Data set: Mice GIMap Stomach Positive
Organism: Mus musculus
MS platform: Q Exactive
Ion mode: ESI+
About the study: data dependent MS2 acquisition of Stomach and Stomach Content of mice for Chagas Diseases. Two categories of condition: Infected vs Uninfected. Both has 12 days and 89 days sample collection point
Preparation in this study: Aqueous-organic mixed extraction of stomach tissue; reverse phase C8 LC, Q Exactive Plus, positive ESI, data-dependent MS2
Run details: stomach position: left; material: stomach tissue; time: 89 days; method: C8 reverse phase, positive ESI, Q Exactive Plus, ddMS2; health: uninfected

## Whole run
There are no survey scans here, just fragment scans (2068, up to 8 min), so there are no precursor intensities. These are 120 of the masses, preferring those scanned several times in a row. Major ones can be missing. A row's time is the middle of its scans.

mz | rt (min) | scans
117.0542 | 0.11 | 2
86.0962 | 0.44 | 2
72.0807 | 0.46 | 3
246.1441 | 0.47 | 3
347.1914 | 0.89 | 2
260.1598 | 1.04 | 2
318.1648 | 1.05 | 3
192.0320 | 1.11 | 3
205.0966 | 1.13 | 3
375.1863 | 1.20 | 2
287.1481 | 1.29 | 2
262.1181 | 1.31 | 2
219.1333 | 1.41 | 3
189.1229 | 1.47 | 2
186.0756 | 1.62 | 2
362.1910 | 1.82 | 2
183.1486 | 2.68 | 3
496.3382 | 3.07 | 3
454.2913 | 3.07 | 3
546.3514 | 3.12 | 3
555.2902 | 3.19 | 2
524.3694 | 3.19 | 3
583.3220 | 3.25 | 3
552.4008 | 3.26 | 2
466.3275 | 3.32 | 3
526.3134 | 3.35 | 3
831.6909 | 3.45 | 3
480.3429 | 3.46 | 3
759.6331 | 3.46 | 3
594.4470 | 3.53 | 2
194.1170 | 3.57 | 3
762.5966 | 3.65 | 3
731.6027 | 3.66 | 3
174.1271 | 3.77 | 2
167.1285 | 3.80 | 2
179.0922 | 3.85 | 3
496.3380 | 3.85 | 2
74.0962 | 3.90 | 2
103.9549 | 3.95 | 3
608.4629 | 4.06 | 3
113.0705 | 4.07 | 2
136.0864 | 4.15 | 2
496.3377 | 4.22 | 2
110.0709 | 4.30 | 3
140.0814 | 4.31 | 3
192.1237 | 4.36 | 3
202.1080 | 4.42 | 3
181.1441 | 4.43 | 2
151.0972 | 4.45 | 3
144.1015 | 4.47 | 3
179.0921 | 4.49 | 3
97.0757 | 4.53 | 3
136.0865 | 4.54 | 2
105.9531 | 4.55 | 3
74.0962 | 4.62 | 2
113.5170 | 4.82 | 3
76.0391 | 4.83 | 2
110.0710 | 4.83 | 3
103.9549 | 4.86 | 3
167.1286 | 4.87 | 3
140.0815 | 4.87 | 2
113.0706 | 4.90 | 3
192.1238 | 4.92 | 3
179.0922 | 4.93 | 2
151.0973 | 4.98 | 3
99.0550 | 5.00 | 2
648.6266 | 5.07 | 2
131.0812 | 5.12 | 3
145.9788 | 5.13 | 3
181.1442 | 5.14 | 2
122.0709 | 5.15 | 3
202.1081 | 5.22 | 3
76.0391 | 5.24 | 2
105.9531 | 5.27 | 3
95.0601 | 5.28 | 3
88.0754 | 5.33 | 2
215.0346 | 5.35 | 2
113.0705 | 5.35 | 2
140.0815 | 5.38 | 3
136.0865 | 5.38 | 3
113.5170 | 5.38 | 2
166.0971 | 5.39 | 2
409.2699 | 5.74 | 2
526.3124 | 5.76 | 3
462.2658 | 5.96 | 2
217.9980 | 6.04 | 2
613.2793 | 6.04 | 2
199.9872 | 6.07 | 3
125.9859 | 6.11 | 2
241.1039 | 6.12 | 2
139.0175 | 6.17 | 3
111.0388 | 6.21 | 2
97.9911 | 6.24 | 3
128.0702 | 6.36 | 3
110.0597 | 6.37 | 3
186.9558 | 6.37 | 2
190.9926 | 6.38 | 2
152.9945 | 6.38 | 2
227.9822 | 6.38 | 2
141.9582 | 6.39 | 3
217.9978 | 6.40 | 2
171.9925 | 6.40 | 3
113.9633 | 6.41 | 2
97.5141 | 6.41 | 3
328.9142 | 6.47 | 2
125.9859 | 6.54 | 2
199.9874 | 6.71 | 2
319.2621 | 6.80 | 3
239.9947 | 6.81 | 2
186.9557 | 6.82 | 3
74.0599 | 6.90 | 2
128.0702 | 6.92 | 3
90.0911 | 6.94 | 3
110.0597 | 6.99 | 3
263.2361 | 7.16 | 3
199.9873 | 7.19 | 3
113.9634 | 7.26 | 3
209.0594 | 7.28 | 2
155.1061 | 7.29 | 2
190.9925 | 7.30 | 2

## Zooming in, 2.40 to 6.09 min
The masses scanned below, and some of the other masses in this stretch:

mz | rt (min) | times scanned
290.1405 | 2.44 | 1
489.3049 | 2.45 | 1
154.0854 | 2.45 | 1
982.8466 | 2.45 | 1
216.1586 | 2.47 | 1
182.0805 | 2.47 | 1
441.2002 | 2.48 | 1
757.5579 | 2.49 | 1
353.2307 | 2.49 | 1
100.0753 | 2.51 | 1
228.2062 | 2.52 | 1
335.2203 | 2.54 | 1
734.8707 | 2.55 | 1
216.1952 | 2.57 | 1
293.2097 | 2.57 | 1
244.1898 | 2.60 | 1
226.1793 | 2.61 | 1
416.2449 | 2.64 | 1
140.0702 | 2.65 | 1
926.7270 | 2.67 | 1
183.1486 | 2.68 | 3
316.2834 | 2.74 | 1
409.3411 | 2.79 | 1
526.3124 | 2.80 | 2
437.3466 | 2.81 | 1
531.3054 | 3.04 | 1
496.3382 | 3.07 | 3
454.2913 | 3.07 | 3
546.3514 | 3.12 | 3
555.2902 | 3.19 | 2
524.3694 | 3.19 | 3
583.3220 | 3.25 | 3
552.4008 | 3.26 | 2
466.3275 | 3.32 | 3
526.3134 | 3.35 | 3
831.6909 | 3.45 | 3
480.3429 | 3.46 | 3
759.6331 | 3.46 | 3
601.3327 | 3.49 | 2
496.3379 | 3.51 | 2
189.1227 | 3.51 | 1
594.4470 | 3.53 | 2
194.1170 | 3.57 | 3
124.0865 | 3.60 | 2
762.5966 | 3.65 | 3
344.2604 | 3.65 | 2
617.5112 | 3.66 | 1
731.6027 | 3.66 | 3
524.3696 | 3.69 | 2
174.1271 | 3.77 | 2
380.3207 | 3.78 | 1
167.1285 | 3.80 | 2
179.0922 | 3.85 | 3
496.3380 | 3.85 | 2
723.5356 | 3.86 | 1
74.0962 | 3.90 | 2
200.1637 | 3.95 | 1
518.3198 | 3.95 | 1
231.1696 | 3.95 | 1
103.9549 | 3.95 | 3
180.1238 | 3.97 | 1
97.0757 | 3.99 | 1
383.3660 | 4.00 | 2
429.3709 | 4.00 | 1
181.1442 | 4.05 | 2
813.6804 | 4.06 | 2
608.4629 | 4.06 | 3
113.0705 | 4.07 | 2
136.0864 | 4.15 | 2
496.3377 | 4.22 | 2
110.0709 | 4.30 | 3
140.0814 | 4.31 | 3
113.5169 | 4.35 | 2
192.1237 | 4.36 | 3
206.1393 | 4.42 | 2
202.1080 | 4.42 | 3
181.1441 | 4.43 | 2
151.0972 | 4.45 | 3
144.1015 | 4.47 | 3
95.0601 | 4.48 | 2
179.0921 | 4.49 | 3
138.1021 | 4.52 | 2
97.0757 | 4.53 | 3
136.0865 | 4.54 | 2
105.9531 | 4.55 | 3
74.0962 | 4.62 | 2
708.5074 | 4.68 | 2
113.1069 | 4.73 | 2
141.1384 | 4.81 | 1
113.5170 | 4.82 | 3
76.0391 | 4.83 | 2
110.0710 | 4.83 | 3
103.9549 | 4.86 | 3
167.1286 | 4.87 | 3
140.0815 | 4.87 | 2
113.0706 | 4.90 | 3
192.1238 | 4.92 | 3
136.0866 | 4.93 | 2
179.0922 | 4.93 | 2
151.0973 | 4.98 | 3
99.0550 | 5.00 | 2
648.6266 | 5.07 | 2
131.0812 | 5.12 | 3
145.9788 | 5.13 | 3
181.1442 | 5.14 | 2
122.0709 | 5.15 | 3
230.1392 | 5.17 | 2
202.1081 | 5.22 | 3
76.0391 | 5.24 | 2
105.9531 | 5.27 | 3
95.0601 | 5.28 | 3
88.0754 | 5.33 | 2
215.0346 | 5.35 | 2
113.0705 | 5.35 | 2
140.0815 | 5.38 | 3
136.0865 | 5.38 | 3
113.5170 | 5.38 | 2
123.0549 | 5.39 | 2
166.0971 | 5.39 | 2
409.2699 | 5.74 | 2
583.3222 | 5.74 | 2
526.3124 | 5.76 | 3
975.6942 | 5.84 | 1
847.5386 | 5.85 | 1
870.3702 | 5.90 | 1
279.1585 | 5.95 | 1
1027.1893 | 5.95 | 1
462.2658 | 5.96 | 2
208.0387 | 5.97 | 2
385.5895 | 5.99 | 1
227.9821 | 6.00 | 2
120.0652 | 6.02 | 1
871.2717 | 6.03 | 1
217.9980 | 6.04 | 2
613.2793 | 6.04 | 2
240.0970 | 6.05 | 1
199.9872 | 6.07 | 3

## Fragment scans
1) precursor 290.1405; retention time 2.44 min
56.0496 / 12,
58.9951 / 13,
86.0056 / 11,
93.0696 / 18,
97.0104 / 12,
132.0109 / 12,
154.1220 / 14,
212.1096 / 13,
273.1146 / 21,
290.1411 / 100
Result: Likely formula C13H23NO4S ([M+H]+, ion C13H24NO4S+). (p = 0.99).
Possible structures for C13H23NO4S [M+H]+ (probability): COC(=O)CCCCCCCC1NC(C(=O)O)CS1 (in silico) (0.19) | something else (0.81)
Annotated peaks: 56.0496: C3H6N+ | 58.9951: C2H3S+ | 86.0056: C3H4NS+ | 93.0696: C7H9+ loss of C6H15NO4S | 97.0104: C5H5S+ loss of C8H19NO4 | 132.0109: C4H6NO2S+ loss of C9H18O2 | 154.1220: C9H16NO+ loss of C4H8O3S | 212.1096: C11H18NOS+ loss of C2H6O3 | 273.1146: C13H21O4S+ loss of NH3 | 290.1411: precursor

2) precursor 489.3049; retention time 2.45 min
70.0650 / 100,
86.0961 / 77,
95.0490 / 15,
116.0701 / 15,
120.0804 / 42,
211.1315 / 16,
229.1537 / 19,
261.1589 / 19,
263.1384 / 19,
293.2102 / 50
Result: Likely formula C26H40N4O5 ([M+H]+, ion C26H41N4O5+). (p = 0.98).
Annotated peaks: 70.0650: C4H8N+ | 86.0961: C5H12N+ | 95.0490: C6H7O+ | 116.0701: C5H10NO2+ | 120.0804: C8H10N+ | 211.1315: C12H19O3+ | 229.1537: C11H21N2O3+ | 261.1589: C15H21N2O2+ | 263.1384: C14H19N2O3+ | 293.2102: C18H29O3+ loss of C8H12N4O2

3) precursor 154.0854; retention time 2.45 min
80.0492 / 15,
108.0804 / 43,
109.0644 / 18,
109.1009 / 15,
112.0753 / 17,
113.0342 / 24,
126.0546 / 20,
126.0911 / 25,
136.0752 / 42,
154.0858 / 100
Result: Composition C8H12NO2+; not identified further. (p = 0.97).
Annotated peaks: 80.0492: C5H6N+ loss of C3H6O2 | 108.0804: C7H10N+ loss of CH2O2 | 109.0644: C7H9O+ loss of CH3NO | 112.0753: C6H10NO+ loss of C2H2O | 126.0546: C6H8NO2+ loss of C2H4 | 126.0911: C7H12NO+ loss of CO | 136.0752: C8H10NO+ loss of H2O | 154.0858: precursor

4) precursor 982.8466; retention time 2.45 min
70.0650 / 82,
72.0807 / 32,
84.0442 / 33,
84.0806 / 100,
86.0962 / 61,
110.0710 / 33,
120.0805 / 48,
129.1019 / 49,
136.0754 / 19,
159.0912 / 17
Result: Small ions: 159.0912 C10H11N2+, 136.0754 C8H10NO+, 129.1019 C6H13N2O+, 120.0805 C8H10N+, 110.0710 C5H8N3+, 86.0962 C5H12N+, 84.0806 C5H10N+, 84.0442 C4H6NO+, 72.0807 C4H10N+, 70.0650 C4H8N+. No confident formula. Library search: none.

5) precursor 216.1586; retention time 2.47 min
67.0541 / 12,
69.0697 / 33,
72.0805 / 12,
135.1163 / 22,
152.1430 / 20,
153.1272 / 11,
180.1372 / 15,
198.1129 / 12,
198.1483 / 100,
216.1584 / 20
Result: Likely formula C11H21NO3 ([M+H]+, ion C11H22NO3+). (p = 0.93).
Annotated peaks: 67.0541: C5H7+ loss of C6H15NO3 | 69.0697: C5H9+ loss of C6H13NO3 | 72.0805: C4H10N+ loss of C7H12O3 | 135.1163: C10H15+ | 152.1430: C10H18N+ loss of CH2O2 + H2O | 153.1272: C10H17O+ loss of CH5NO2 | 180.1372: C11H18NO+ loss of 2 H2O | 198.1483: C11H20NO2+ loss of H2O | 216.1584: precursor

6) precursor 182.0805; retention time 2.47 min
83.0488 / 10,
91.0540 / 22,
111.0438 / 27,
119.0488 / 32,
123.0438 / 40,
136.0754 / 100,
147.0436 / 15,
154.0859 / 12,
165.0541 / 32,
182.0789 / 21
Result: Tentative: Tyrosine (C9H11NO3, [M+H]+), NC(Cc1ccc(O)cc1)C(=O)O, or a close isomer.
Annotated peaks: 91.0540: C7H7+ loss of C2H5NO3 | 119.0488: C8H7O+ loss of CH5NO2 | 123.0438: C7H7O2+ loss of C2H5NO | 136.0754: C8H10NO+ loss of CH2O2 | 147.0436: C9H7O2+ loss of H2O + NH3 | 165.0541: C9H9O3+ loss of NH3 | 182.0789: precursor

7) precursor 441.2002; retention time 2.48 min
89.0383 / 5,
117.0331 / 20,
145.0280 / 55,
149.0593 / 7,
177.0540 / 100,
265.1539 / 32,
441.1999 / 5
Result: [M+H]+ of C24H28N2O6. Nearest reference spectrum Diferuloyl putrescine, COc1cc(C=CC(=O)NCCCCNC(=O)C=Cc2ccc(O)c(OC)c2)ccc1O; the fit is partial, so an isomer is as likely.
Annotated peaks: 117.0331: C8H5O+ | 145.0280: C9H5O2+ | 149.0593: C9H9O2+ | 177.0540: C10H9O3+ | 265.1539: C14H21N2O3+ loss of C10H8O3 | 441.1999: precursor

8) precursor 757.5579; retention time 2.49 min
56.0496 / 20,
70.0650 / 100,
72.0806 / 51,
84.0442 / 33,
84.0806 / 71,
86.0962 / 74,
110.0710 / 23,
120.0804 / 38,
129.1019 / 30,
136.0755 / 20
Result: Small ions: 136.0755 C8H10NO+, 129.1019 C6H13N2O+, 120.0804 C8H10N+, 110.0710 C5H8N3+, 86.0962 C5H12N+, 84.0806 C5H10N+, 84.0442 C4H6NO+, 72.0806 C4H10N+, 70.0650 C4H8N+, 56.0496 C3H6N+. No confident formula. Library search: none.

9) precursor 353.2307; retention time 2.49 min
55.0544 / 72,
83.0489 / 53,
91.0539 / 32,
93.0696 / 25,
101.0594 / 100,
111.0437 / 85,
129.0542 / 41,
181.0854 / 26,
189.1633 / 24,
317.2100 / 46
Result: Composition C20H33O5+; not identified further. (p = 1.00).
Annotated peaks: 55.0544: C4H7+ | 83.0489: C5H7O+ | 91.0539: C7H7+ | 93.0696: C7H9+ | 101.0594: C5H9O2+ | 111.0437: C6H7O2+ | 129.0542: C6H9O3+ | 181.0854: C10H13O3+ loss of C10H20O2 | 189.1633: C14H21+ loss of C6H12O5 | 317.2100: C20H29O3+ loss of 2 H2O

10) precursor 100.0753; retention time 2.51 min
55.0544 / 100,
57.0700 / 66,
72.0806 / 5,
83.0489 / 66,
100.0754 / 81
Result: Composition C5H10NO+; not identified further. (p = 1.00).
Annotated peaks: 55.0544: C4H7+ loss of CH3NO | 57.0700: C4H9+ loss of HNCO | 72.0806: C4H10N+ loss of CO | 83.0489: C5H7O+ loss of NH3 | 100.0754: precursor

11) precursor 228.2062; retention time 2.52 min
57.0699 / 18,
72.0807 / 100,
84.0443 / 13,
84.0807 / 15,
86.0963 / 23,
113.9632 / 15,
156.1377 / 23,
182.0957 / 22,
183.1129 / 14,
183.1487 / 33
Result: Composition C12H26N3O+; not identified further. (p = 0.96).
Annotated peaks: 57.0699: C4H9+ loss of C8H17N3O | 72.0807: C4H10N+ loss of C8H16N2O | 84.0443: C4H6NO+ loss of C8H20N2 | 84.0807: C5H10N+ loss of C7H16N2O | 86.0963: C5H12N+ loss of C7H14N2O | 156.1377: C9H18NO+ loss of C3H8N2 | 183.1487: C10H19N2O+ loss of C2H7N

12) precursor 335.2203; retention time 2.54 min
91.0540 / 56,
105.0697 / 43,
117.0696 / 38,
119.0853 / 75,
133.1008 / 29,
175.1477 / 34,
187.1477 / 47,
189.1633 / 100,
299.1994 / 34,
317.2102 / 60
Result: Composition C20H31O4+; not identified further. (p = 1.00).
Annotated peaks: 91.0540: C7H7+ | 105.0697: C8H9+ | 117.0696: C9H9+ | 119.0853: C9H11+ | 133.1008: C10H13+ | 175.1477: C13H19+ loss of C7H12O4 | 187.1477: C14H19+ loss of C6H12O4 | 189.1633: C14H21+ loss of C6H10O4 | 299.1994: C20H27O2+ loss of 2 H2O | 317.2102: C20H29O3+ loss of H2O

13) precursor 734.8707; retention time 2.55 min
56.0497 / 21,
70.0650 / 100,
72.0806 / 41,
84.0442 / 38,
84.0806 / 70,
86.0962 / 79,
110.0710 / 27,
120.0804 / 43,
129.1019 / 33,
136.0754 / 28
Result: Small ions: 136.0754 C8H10NO+, 129.1019 C6H13N2O+, 120.0804 C8H10N+, 110.0710 C5H8N3+, 86.0962 C5H12N+, 84.0806 C5H10N+, 84.0442 C4H6NO+, 72.0806 C4H10N+, 70.0650 C4H8N+, 56.0497 C3H6N+. No confident formula. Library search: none.

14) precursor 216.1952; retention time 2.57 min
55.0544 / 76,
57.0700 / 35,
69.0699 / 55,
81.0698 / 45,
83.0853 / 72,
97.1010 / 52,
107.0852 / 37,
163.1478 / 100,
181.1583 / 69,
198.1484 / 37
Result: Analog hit: 12-Hydroxy lauric acid | O=C(O)CCCCCCCCCCCO | [M+H]+ | delta -0.9840 | +HN -O. (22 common, 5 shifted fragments) Likely C12H25NO2, observed as [M+H]+. Likely change: O replaced by NH (such as acid to amide). The link is tentative.
Annotated peaks: 55.0544: C4H7+ loss of C8H19NO2 | 57.0700: C4H9+ loss of C8H17NO2 | 69.0699: C5H9+ loss of C7H17NO2 | 81.0698: C6H9+ | 83.0853: C6H11+ loss of C6H15NO2 | 97.1010: C7H13+ loss of C5H13NO2 | 107.0852: C8H11+ | 163.1478: C12H19+ loss of 2 H2O + NH3 | 181.1583: C12H21O+ loss of H2O + NH3

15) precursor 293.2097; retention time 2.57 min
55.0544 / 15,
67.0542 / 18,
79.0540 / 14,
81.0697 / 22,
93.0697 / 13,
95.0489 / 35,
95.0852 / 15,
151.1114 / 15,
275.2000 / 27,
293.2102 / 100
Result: Level 4: C18H29O3+.
Annotated peaks: 55.0544: C4H7+ | 67.0542: C5H7+ | 79.0540: C6H7+ | 81.0697: C6H9+ | 93.0697: C7H9+ | 95.0489: C6H7O+ loss of C12H22O2 | 95.0852: C7H11+ loss of C11H18O3 | 151.1114: C10H15O+ loss of C8H14O2 | 275.2000: C18H27O2+ loss of H2O | 293.2102: precursor

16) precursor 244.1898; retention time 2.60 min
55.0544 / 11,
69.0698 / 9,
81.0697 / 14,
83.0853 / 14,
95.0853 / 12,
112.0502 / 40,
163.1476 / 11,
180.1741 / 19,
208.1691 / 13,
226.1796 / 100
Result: Likely formula C13H25NO3 ([M+H]+, ion C13H26NO3+). (p = 0.97).
Possible structures for C13H25NO3 [M+H]+ (probability): 13-amino-13-oxotridecanoic acid, NC(=O)CCCCCCCCCCCC(=O)O (in silico) (0.21) | something else (0.79)
Annotated peaks: 55.0544: C4H7+ loss of C9H19NO3 | 69.0698: C5H9+ loss of C8H17NO3 | 81.0697: C6H9+ loss of C7H17NO3 | 83.0853: C6H11+ loss of C7H15NO3 | 95.0853: C7H11+ loss of C6H15NO3 | 163.1476: C12H19+ | 180.1741: C12H22N+ loss of CH2O2 + H2O | 208.1691: C13H22NO+ loss of 2 H2O | 226.1796: C13H24NO2+ loss of H2O

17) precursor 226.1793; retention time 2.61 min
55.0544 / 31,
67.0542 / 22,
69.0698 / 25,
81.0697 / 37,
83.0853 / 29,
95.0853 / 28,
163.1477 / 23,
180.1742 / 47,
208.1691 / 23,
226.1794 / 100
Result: Elutes with scan 16, and together they fit one molecule, C13H25NO3, as [M+H]+ there and [M+H-H2O]+ here. So this ion is probably C13H24NO2+.
Annotated peaks: 55.0544: C4H7+ loss of C9H17NO2 | 67.0542: C5H7+ loss of C8H17NO2 | 69.0698: C5H9+ loss of C8H15NO2 | 81.0697: C6H9+ loss of C7H15NO2 | 83.0853: C6H11+ loss of C7H13NO2 | 95.0853: C7H11+ loss of C6H13NO2 | 163.1477: C12H19+ loss of CH5NO2 | 180.1742: C12H22N+ loss of CH2O2 | 226.1794: precursor

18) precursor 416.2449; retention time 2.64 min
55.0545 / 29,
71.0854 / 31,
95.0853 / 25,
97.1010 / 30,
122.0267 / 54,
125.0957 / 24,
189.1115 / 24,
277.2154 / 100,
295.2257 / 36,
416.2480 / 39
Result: Likely formula C21H37NO5S ([M+H]+, ion C21H38NO5S+). (p = 0.74).
Annotated peaks: 55.0545: C4H7+ | 71.0854: C5H11+ | 95.0853: C7H11+ | 97.1010: C7H13+ | 122.0267: C3H8NO2S+ | 125.0957: C8H13O+ | 189.1115: C9H17O4+ | 277.2154: C18H29O2+ loss of C3H9NO3S | 295.2257: C18H31O3+ loss of C3H7NO2S | 416.2480: precursor

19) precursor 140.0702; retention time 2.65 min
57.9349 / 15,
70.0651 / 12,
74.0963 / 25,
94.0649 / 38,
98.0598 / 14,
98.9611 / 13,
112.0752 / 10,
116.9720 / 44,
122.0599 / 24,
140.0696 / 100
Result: Composition C7H10NO2+; not identified further. (p = 1.00).
Annotated peaks: 70.0651: C4H8N+ loss of C3H2O2 | 94.0649: C6H8N+ loss of CH2O2 | 98.0598: C5H8NO+ loss of C2H2O | 112.0752: C6H10NO+ loss of CO | 122.0599: C7H8NO+ loss of H2O | 140.0696: precursor

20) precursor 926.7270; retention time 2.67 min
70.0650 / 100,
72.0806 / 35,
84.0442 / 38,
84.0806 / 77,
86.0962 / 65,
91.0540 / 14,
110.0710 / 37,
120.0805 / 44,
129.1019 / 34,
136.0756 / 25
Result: Small ions: 136.0756 C8H10NO+, 129.1019 C6H13N2O+, 120.0805 C8H10N+, 110.0710 C5H8N3+, 91.0540 C7H7+, 86.0962 C5H12N+, 84.0806 C5H10N+, 84.0442 C4H6NO+, 72.0806 C4H10N+, 70.0650 C4H8N+. No confident formula. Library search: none.

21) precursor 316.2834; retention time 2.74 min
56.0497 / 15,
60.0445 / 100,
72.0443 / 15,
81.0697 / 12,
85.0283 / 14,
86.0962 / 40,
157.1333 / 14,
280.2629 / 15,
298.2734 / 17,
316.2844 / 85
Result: Composition C18H38NO3+; not identified further. (p = 0.99).
Possible structures for C18H37NO3 [M+H]+ (probability): 2-(hydroxymethyl)-5-tridecylpyrrolidine-3,4-diol, CCCCCCCCCCCCCC1NC(CO)C(O)C1O (0.39) | something else (0.61)
Annotated peaks: 56.0497: C3H6N+ | 60.0445: C2H6NO+ | 72.0443: C3H6NO+ | 81.0697: C6H9+ | 85.0283: C4H5O2+ | 86.0962: C5H12N+ | 280.2629: C18H34NO+ loss of 2 H2O | 298.2734: C18H36NO2+ loss of H2O | 316.2844: precursor

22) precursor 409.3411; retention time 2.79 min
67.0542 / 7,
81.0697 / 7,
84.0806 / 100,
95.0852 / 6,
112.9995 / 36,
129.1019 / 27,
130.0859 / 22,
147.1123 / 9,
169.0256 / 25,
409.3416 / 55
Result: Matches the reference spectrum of FA 18:2 amide of lysine: C24H44N2O3, ion [M+H]+.
Annotated peaks: 67.0542: C5H7+ | 81.0697: C6H9+ | 84.0806: C5H10N+ | 95.0852: C7H11+ | 129.1019: C6H13N2O+ | 130.0859: C6H12NO2+ | 147.1123: C6H15N2O2+ | 409.3416: precursor

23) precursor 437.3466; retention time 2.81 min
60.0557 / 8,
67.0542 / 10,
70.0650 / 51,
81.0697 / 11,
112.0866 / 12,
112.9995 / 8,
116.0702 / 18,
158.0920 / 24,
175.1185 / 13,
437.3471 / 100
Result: Likely formula C24H44N4O3 ([M+H]+, ion C24H45N4O3+). (p = 0.98).
Annotated peaks: 67.0542: C5H7+ | 70.0650: C4H8N+ | 81.0697: C6H9+ | 112.0866: C5H10N3+ | 116.0702: C5H10NO2+ | 158.0920: C6H12N3O2+ | 175.1185: C6H15N4O2+ | 437.3471: precursor

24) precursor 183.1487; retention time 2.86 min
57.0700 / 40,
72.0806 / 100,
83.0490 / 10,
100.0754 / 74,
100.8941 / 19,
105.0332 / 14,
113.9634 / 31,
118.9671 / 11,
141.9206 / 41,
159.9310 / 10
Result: Tentative composition C10H19N2O+. This spectrum alone may not be enough to confirm it. (p = 0.74).
Annotated peaks: 57.0700: C4H9+ loss of C6H10N2O | 72.0806: C4H10N+ loss of C6H9NO | 83.0490: C5H7O+ loss of C5H12N2 | 100.0754: C5H10NO+ loss of C5H9N

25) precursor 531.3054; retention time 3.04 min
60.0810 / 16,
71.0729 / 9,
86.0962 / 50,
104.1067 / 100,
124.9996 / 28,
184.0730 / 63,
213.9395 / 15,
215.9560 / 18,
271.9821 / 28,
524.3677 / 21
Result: Small ions: 104.1067 C5H14NO+, 86.0962 C5H12N+, 60.0810 C3H10N+. No confident formula. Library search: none.

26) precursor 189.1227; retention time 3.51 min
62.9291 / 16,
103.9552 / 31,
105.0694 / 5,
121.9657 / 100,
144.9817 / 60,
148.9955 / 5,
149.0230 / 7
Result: Tentative composition C8H17N2O3+. Much of the strong signal is not assigned to this ion.

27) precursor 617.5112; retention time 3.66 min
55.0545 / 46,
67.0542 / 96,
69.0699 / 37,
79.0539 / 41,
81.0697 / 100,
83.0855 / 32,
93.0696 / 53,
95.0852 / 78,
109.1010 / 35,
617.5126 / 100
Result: Level 3: related to DG 36:6, with +H4 (+4.0313 Da). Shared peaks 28, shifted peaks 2. So [M+H]+ of C39H68O5. Probably four more hydrogens; the site is not known. The link is tentative.
Annotated peaks: 55.0545: C4H7+ | 67.0542: C5H7+ | 69.0699: C5H9+ | 79.0539: C6H7+ | 81.0697: C6H9+ | 83.0855: C6H11+ | 93.0696: C7H9+ | 95.0852: C7H11+ | 109.1010: C8H13+ | 617.5126: precursor

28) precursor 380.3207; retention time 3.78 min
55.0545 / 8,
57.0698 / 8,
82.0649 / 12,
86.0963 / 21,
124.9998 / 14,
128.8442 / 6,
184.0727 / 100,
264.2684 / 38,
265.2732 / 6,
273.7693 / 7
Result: Small ions: 86.0963 C5H12N+, 82.0649 C5H8N+, 57.0698 C4H9+, 55.0545 C4H7+. No confident formula. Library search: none.

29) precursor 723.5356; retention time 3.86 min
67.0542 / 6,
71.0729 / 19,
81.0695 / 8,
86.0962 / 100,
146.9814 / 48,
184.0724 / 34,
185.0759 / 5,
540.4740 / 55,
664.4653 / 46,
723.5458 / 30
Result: Likely formula C39H77N2O6P ([M+Na]+, ion C39H77N2NaO6P+). (p = 0.98). Class: Sphingolipids.
Annotated peaks: 67.0542: C5H7+ | 81.0695: C6H9+ | 86.0962: C5H12N+ | 146.9814: C2H5NaO4P+ | 664.4653: C36H68NNaO6P+ loss of C3H9N | 723.5458: precursor

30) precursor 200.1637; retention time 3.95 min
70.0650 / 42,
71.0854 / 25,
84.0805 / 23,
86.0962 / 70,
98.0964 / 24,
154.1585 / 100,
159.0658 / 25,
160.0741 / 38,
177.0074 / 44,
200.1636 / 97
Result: Composition C11H22NO2+; not identified further. (p = 0.99).
Annotated peaks: 70.0650: C4H8N+ loss of C7H14O2 | 71.0854: C5H11+ loss of C6H11NO2 | 84.0805: C5H10N+ loss of C6H12O2 | 86.0962: C5H12N+ loss of C6H10O2 | 98.0964: C6H12N+ loss of C5H10O2 | 154.1585: C10H20N+ loss of CH2O2 | 200.1636: precursor

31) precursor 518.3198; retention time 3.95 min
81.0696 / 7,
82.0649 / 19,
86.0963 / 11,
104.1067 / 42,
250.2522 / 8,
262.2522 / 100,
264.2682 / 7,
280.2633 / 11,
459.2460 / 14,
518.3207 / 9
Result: A weak lead: LPC 16:0, C24H50NO7P, [M+Na]+. (p = 0.60).
Annotated peaks: 81.0696: C6H9+ | 82.0649: C5H8N+ | 86.0963: C5H12N+ | 104.1067: C5H14NO+ | 250.2522: C17H32N+ | 262.2522: C18H32N+ | 264.2682: C18H34N+ | 280.2633: C18H34NO+ | 459.2460: C21H41NaO7P+ loss of C3H9N | 518.3207: precursor

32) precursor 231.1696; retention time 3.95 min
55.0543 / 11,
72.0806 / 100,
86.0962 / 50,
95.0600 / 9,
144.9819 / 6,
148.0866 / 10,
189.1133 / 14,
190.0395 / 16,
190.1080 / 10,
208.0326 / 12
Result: Likely formula C11H22N2O3 ([M+H]+, ion C11H23N2O3+). (p = 0.78). Class: Carboxylic acids and derivatives.
Possible structures for C11H22N2O3 [M+H]+ (probability): Valylleucine, CC(C)CC(NC(=O)C(N)C(C)C)C(=O)O (0.15) | something else (0.85)
Annotated peaks: 55.0543: C4H7+ loss of C7H16N2O3 | 72.0806: C4H10N+ loss of C7H13NO3 | 86.0962: C5H12N+ loss of C6H11NO3 | 95.0600: C5H7N2+

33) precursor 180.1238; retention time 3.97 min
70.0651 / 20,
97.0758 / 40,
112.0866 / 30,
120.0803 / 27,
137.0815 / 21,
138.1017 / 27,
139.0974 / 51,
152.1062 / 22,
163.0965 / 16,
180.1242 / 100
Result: Composition C8H14N5+; not identified further. (p = 0.98).
Possible structures for C8H13N5 [M+H]+ (probability): Cc1nc(N)nc(NC2(C)CC2)n1 (0.16) | something else (0.84)
Annotated peaks: 70.0651: C4H8N+ loss of C4H6N4 | 97.0758: C5H9N2+ loss of C3H5N3 | 112.0866: C5H10N3+ loss of C3H4N2 | 137.0815: C6H9N4+ loss of C2H5N | 138.1017: C7H12N3+ loss of CH2N2 | 139.0974: C6H11N4+ loss of C2H3N | 152.1062: C7H12N4+• | 163.0965: C8H11N4+ loss of NH3 | 180.1242: precursor

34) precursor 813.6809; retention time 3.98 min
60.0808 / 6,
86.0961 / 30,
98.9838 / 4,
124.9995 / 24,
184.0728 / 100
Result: SM 42:2;O2, C47H93N2O6P, [M+H]+; sphingomyelin by its class-specific fragments.
Annotated peaks: 60.0808: C3H10N+ | 86.0961: C5H12N+ | 98.9838: H4O4P+ | 124.9995: C2H6O4P+ | 184.0728: C5H15NO4P+

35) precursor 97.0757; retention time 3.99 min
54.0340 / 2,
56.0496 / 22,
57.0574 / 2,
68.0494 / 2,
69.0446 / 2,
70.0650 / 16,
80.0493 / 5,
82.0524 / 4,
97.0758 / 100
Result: Composition C5H9N2+; not identified further. (p = 1.00).
Annotated peaks: 54.0340: C3H4N+ loss of C2H5N | 56.0496: C3H6N+ loss of C2H3N | 68.0494: C4H6N+ loss of CH3N | 69.0446: C3H5N2+ loss of C2H4 | 70.0650: C4H8N+ loss of HCN | 80.0493: C5H6N+ loss of NH3 | 97.0758: precursor

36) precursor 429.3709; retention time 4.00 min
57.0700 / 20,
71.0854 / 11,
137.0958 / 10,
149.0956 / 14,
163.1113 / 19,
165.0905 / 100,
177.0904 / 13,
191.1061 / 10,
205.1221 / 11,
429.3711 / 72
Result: Composition C29H49O2+; not identified further. (p = 0.99).
Annotated peaks: 57.0700: C4H9+ | 71.0854: C5H11+ | 137.0958: C9H13O+ | 149.0956: C10H13O+ | 163.1113: C11H15O+ | 165.0905: C10H13O2+ | 177.0904: C11H13O2+ | 191.1061: C12H15O2+ | 205.1221: C13H17O2+ | 429.3711: precursor

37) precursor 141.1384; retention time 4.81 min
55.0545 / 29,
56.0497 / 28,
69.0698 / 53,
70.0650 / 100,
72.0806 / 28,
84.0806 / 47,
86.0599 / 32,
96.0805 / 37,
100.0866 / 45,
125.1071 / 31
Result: Composition C8H17N2+; not identified further. (p = 0.96).
Annotated peaks: 55.0545: C4H7+ loss of C4H10N2 | 56.0497: C3H6N+ loss of C5H11N | 69.0698: C5H9+ loss of C3H8N2 | 70.0650: C4H8N+ loss of C4H9N | 72.0806: C4H10N+ loss of C4H7N | 84.0806: C5H10N+ loss of C3H7N | 96.0805: C6H10N+ loss of C2H7N | 125.1071: C7H13N2+ loss of CH4

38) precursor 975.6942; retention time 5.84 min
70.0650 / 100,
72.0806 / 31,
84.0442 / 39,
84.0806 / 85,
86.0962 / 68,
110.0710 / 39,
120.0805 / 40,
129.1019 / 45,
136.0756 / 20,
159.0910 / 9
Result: Small ions: 159.0910 C10H11N2+, 136.0756 C8H10NO+, 129.1019 C6H13N2O+, 120.0805 C8H10N+, 110.0710 C5H8N3+, 86.0962 C5H12N+, 84.0806 C5H10N+, 84.0442 C4H6NO+, 72.0806 C4H10N+, 70.0650 C4H8N+. No confident formula. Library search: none.

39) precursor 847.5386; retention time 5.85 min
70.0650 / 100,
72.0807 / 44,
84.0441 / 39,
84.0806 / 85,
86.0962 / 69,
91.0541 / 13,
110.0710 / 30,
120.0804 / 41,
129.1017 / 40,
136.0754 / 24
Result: Small ions: 136.0754 C8H10NO+, 129.1017 C6H13N2O+, 120.0804 C8H10N+, 110.0710 C5H8N3+, 91.0541 C7H7+, 86.0962 C5H12N+, 84.0806 C5H10N+, 84.0441 C4H6NO+, 72.0807 C4H10N+, 70.0650 C4H8N+. No confident formula. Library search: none.

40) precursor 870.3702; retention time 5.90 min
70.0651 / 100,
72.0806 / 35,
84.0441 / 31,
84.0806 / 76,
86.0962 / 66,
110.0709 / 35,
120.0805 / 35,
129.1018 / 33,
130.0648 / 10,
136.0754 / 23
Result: Small ions: 136.0754 C8H10NO+, 130.0648 C9H8N+, 129.1018 C6H13N2O+, 120.0805 C8H10N+, 110.0709 C5H8N3+, 86.0962 C5H12N+, 84.0806 C5H10N+, 84.0441 C4H6NO+, 72.0806 C4H10N+, 70.0651 C4H8N+. No confident formula. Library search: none.

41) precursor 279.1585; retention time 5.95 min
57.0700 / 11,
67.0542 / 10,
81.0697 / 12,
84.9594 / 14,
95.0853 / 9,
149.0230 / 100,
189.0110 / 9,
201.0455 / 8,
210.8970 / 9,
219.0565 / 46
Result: Likely formula C16H22O4 ([M+H]+, ion C16H23O4+). (p = 0.91).
Possible structures for C16H22O4 [M+H]+ (probability): Octyl hydrogen phthalate, CCCCCCCCOC(=O)c1ccccc1C(=O)O (0.11) | Diisobutyl phthalate, CC(C)COC(=O)c1ccccc1C(=O)OCC(C)C (0.08) | Dibutyl phthalate, CCCCOC(=O)c1ccccc1C(=O)OCCCC (0.07) | 2-O-pentyl 1-O-propyl benzene-1,2-dicarboxylate, CCCCCOC(=O)c1ccccc1C(=O)OCCC (in silico) (0.03) | something else (0.71)
Annotated peaks: 57.0700: C4H9+ | 67.0542: C5H7+ | 81.0697: C6H9+ loss of C10H14O4 | 95.0853: C7H11+ loss of C9H12O4 | 149.0230: C8H5O3+ loss of C8H18O

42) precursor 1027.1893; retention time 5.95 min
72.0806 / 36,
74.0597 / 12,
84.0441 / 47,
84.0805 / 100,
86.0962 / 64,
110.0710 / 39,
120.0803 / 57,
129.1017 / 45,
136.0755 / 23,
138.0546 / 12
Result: Small ions: 138.0546 C7H8NO2+, 136.0755 C8H10NO+, 129.1017 C6H13N2O+, 120.0803 C8H10N+, 110.0710 C5H8N3+, 86.0962 C5H12N+, 84.0805 C5H10N+, 84.0441 C4H6NO+, 74.0597 C3H8NO+, 72.0806 C4H10N+. No confident formula. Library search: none.

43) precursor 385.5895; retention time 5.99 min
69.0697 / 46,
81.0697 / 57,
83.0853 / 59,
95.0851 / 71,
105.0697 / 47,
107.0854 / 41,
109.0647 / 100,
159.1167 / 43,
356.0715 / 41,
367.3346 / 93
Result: Small ions: 159.1167 C12H15+, 109.0647 C7H9O+, 107.0854 C8H11+, 105.0697 C8H9+, 95.0851 C7H11+, 83.0853 C6H11+, 81.0697 C6H9+, 69.0697 C5H9+. No confident formula. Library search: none.

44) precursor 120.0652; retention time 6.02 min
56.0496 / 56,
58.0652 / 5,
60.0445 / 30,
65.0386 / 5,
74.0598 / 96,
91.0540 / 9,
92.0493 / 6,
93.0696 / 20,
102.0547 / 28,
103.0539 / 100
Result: Likely formula C4H9NO3 ([M+H]+, ion C4H10NO3+). (p = 0.95). Class: Carboxylic acids and derivatives.
Possible structures for C4H9NO3 [M+H]+ (probability): threonine, CC(O)C(N)C(=O)O (0.29) | O=C(O)CNCCO (0.07) | something else (0.64)
Annotated peaks: 56.0496: C3H6N+ loss of CH2O2 + H2O | 58.0652: C3H8N+ loss of CH2O3 | 60.0445: C2H6NO+ loss of C2H4O2 | 74.0598: C3H8NO+ loss of CH2O2 | 102.0547: C4H8NO2+ loss of H2O

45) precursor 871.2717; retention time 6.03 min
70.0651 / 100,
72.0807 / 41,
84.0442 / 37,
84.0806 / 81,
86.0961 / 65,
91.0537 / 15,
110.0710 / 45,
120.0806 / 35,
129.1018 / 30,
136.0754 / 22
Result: Small ions: 136.0754 C8H10NO+, 129.1018 C6H13N2O+, 120.0806 C8H10N+, 110.0710 C5H8N3+, 91.0537 C7H7+, 86.0961 C5H12N+, 84.0806 C5H10N+, 84.0442 C4H6NO+, 72.0807 C4H10N+, 70.0651 C4H8N+. No confident formula. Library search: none.

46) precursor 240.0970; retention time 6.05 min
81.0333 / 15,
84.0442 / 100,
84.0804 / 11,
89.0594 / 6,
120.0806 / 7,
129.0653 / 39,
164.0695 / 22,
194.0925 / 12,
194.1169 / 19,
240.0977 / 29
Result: Tentative composition C10H14N3O4+. (p = 0.54).
Possible structures for C10H13N3O4 [M+H]+ (probability): N-(2,6-dioxopiperidin-3-yl)-5-oxopyrrolidine-2-carboxamide, O=C1CCC(NC(=O)C2CCC(=O)N2)C(=O)N1 (0.26) | something else (0.74)
Annotated peaks: 81.0333: C5H5O+ loss of C5H9N3O3 | 84.0442: C4H6NO+ loss of C6H8N2O3 | 84.0804: C5H10N+ loss of C5H4N2O4 | 89.0594: C4H9O2+ loss of C6H5N3O2 | 120.0806: C8H10N+ loss of C2H4N2O4 | 129.0653: C5H9N2O2+ loss of C5H5NO2 | 164.0695: C9H10NO2+ loss of CH4N2O2 | 194.0925: C9H12N3O2+ loss of CH2O2 | 240.0977: precursor

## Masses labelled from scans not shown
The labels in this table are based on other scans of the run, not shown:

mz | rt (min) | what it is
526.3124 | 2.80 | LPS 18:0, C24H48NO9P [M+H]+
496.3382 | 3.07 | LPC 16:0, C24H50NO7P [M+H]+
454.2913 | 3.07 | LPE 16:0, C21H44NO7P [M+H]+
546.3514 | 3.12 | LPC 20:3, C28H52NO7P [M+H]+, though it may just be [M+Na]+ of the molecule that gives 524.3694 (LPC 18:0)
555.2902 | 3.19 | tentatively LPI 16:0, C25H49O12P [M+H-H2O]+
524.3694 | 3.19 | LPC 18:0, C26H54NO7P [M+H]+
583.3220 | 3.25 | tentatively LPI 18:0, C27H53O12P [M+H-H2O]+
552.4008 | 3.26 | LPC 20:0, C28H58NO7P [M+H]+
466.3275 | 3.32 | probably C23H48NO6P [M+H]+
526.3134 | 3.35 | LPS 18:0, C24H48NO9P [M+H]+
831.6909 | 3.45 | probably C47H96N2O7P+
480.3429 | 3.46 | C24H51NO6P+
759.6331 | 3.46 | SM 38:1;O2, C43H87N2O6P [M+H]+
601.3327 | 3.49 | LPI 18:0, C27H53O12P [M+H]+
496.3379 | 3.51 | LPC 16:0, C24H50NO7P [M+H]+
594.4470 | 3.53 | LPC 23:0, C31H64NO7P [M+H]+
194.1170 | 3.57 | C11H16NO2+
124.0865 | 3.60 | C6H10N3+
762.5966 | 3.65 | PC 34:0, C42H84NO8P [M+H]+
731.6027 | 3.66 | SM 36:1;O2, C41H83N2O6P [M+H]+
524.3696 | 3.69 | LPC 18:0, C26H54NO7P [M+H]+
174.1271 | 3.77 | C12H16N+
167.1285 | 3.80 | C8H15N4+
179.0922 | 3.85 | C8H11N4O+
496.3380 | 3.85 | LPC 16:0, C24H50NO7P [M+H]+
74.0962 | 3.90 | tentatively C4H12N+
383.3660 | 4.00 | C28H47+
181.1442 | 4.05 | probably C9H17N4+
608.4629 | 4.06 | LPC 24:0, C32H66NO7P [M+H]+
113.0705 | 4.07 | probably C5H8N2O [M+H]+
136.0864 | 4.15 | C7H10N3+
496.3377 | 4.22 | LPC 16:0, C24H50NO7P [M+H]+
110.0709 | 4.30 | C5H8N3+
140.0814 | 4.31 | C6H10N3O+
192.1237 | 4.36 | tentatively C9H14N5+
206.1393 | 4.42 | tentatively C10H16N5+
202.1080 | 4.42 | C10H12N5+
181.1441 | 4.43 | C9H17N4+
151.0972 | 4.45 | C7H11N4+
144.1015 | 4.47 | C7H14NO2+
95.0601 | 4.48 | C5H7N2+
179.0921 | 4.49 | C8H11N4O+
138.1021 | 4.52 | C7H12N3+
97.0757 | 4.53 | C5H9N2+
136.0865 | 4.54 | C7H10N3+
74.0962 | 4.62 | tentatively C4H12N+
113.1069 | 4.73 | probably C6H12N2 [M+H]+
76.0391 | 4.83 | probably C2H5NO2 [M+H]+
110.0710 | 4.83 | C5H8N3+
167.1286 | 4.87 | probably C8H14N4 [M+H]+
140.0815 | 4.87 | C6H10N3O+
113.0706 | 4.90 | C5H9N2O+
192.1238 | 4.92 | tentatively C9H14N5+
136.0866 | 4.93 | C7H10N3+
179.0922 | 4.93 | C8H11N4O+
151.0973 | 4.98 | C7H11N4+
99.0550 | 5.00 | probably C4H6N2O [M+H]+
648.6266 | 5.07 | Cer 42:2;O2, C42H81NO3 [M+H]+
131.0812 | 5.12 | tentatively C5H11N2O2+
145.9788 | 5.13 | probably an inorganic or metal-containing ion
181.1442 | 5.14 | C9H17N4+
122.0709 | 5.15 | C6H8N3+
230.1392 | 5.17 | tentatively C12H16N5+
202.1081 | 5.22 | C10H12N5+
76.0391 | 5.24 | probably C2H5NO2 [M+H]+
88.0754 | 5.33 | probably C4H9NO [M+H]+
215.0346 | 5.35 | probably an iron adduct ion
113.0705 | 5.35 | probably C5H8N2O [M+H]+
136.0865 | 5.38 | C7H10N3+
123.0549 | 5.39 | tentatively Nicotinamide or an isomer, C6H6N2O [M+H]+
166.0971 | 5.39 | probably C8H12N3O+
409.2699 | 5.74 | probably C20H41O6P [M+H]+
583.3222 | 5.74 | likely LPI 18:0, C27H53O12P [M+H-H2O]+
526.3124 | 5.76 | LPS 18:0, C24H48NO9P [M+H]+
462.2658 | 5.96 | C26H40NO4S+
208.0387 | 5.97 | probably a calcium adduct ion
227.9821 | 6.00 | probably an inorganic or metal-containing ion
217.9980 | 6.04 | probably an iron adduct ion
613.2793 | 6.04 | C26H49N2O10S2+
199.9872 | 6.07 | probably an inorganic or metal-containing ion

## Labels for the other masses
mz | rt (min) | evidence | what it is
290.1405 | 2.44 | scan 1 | probably C13H23NO4S [M+H]+
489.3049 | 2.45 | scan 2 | probably C26H40N4O5 [M+H]+
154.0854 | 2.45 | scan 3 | C8H12NO2+
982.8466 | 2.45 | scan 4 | unlabelled
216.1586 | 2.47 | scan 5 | probably C11H21NO3 [M+H]+
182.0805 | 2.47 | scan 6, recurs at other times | tentatively Tyrosine or an isomer, C9H11NO3 [M+H]+ (perhaps background, or a peak's tail)
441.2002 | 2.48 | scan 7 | tentatively Diferuloyl putrescine or an isomer, C24H28N2O6 [M+H]+
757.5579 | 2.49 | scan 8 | unlabelled
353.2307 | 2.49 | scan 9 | C20H33O5+
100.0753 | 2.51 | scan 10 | C5H10NO+
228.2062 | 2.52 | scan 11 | C12H26N3O+
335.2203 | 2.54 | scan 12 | C20H31O4+
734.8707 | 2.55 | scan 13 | unlabelled
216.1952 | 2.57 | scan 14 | probably C12H25NO2 [M+H]+
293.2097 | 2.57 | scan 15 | C18H29O3+
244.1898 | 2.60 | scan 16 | probably C13H25NO3 [M+H]+
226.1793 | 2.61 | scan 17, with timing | probably [M+H-H2O]+ of the molecule that gives 244.1898 (C13H25NO3)
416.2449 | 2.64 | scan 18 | probably C21H37NO5S [M+H]+
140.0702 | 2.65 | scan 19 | C7H10NO2+
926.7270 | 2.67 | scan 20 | unlabelled
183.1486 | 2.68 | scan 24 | tentatively C10H19N2O+
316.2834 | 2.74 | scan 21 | C18H38NO3+
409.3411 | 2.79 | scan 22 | putatively FA 18:2 amide of lysine, C24H44N2O3 [M+H]+
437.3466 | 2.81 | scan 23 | probably C24H44N4O3 [M+H]+
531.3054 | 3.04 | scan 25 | unlabelled
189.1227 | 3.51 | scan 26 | tentatively C8H17N2O3+ (the spectrum may be mixed)
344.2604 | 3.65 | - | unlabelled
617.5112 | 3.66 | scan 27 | probably C39H68O5 [M+H]+
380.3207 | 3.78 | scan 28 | unlabelled
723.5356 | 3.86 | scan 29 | probably C39H77N2O6P [M+Na]+
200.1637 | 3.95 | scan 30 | C11H22NO2+
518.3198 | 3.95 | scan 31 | tentatively LPC 16:0, C24H50NO7P [M+Na]+
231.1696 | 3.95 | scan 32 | probably C11H22N2O3 [M+H]+
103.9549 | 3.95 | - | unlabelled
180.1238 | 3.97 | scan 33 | C8H14N5+
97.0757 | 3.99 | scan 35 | C5H9N2+
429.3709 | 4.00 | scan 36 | C29H49O2+
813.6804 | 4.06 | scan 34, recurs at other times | SM 42:2;O2, C47H93N2O6P [M+H]+ (perhaps background, or a peak's tail)
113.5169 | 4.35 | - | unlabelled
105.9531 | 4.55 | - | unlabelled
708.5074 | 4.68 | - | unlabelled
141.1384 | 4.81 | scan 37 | C8H17N2+
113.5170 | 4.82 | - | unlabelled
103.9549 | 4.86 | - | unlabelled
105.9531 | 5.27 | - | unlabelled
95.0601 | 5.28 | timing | probably [M+H-H2O]+ of the molecule that gives 113.0705 (C5H8N2O)
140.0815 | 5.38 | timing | probably [M+NH4]+ of the molecule that gives 123.0549 (tentatively Nicotinamide or an isomer)
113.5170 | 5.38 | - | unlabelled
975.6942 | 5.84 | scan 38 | unlabelled
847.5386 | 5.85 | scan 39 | unlabelled
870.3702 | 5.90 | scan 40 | unlabelled
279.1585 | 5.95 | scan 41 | probably C16H22O4 [M+H]+
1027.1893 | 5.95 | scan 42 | unlabelled
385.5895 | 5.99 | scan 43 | unlabelled
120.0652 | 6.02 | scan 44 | probably C4H9NO3 [M+H]+
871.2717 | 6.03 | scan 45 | unlabelled
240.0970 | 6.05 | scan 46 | tentatively C10H14N3O4+

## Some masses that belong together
- At 2.60 min, 2 masses probably come from one molecule, C13H25NO3: 244.1898 [M+H]+ and 226.1793 [M+H-H2O]+.
- At 5.35 min, 2 masses probably come from one molecule, C5H8N2O: 113.0705 [M+H]+ and 95.0601 [M+H-H2O]+.
- At 5.39 min, 2 masses probably come from one molecule, tentatively Nicotinamide or an isomer (C6H6N2O): 123.0549 [M+H]+ and 140.0815 [M+NH4]+.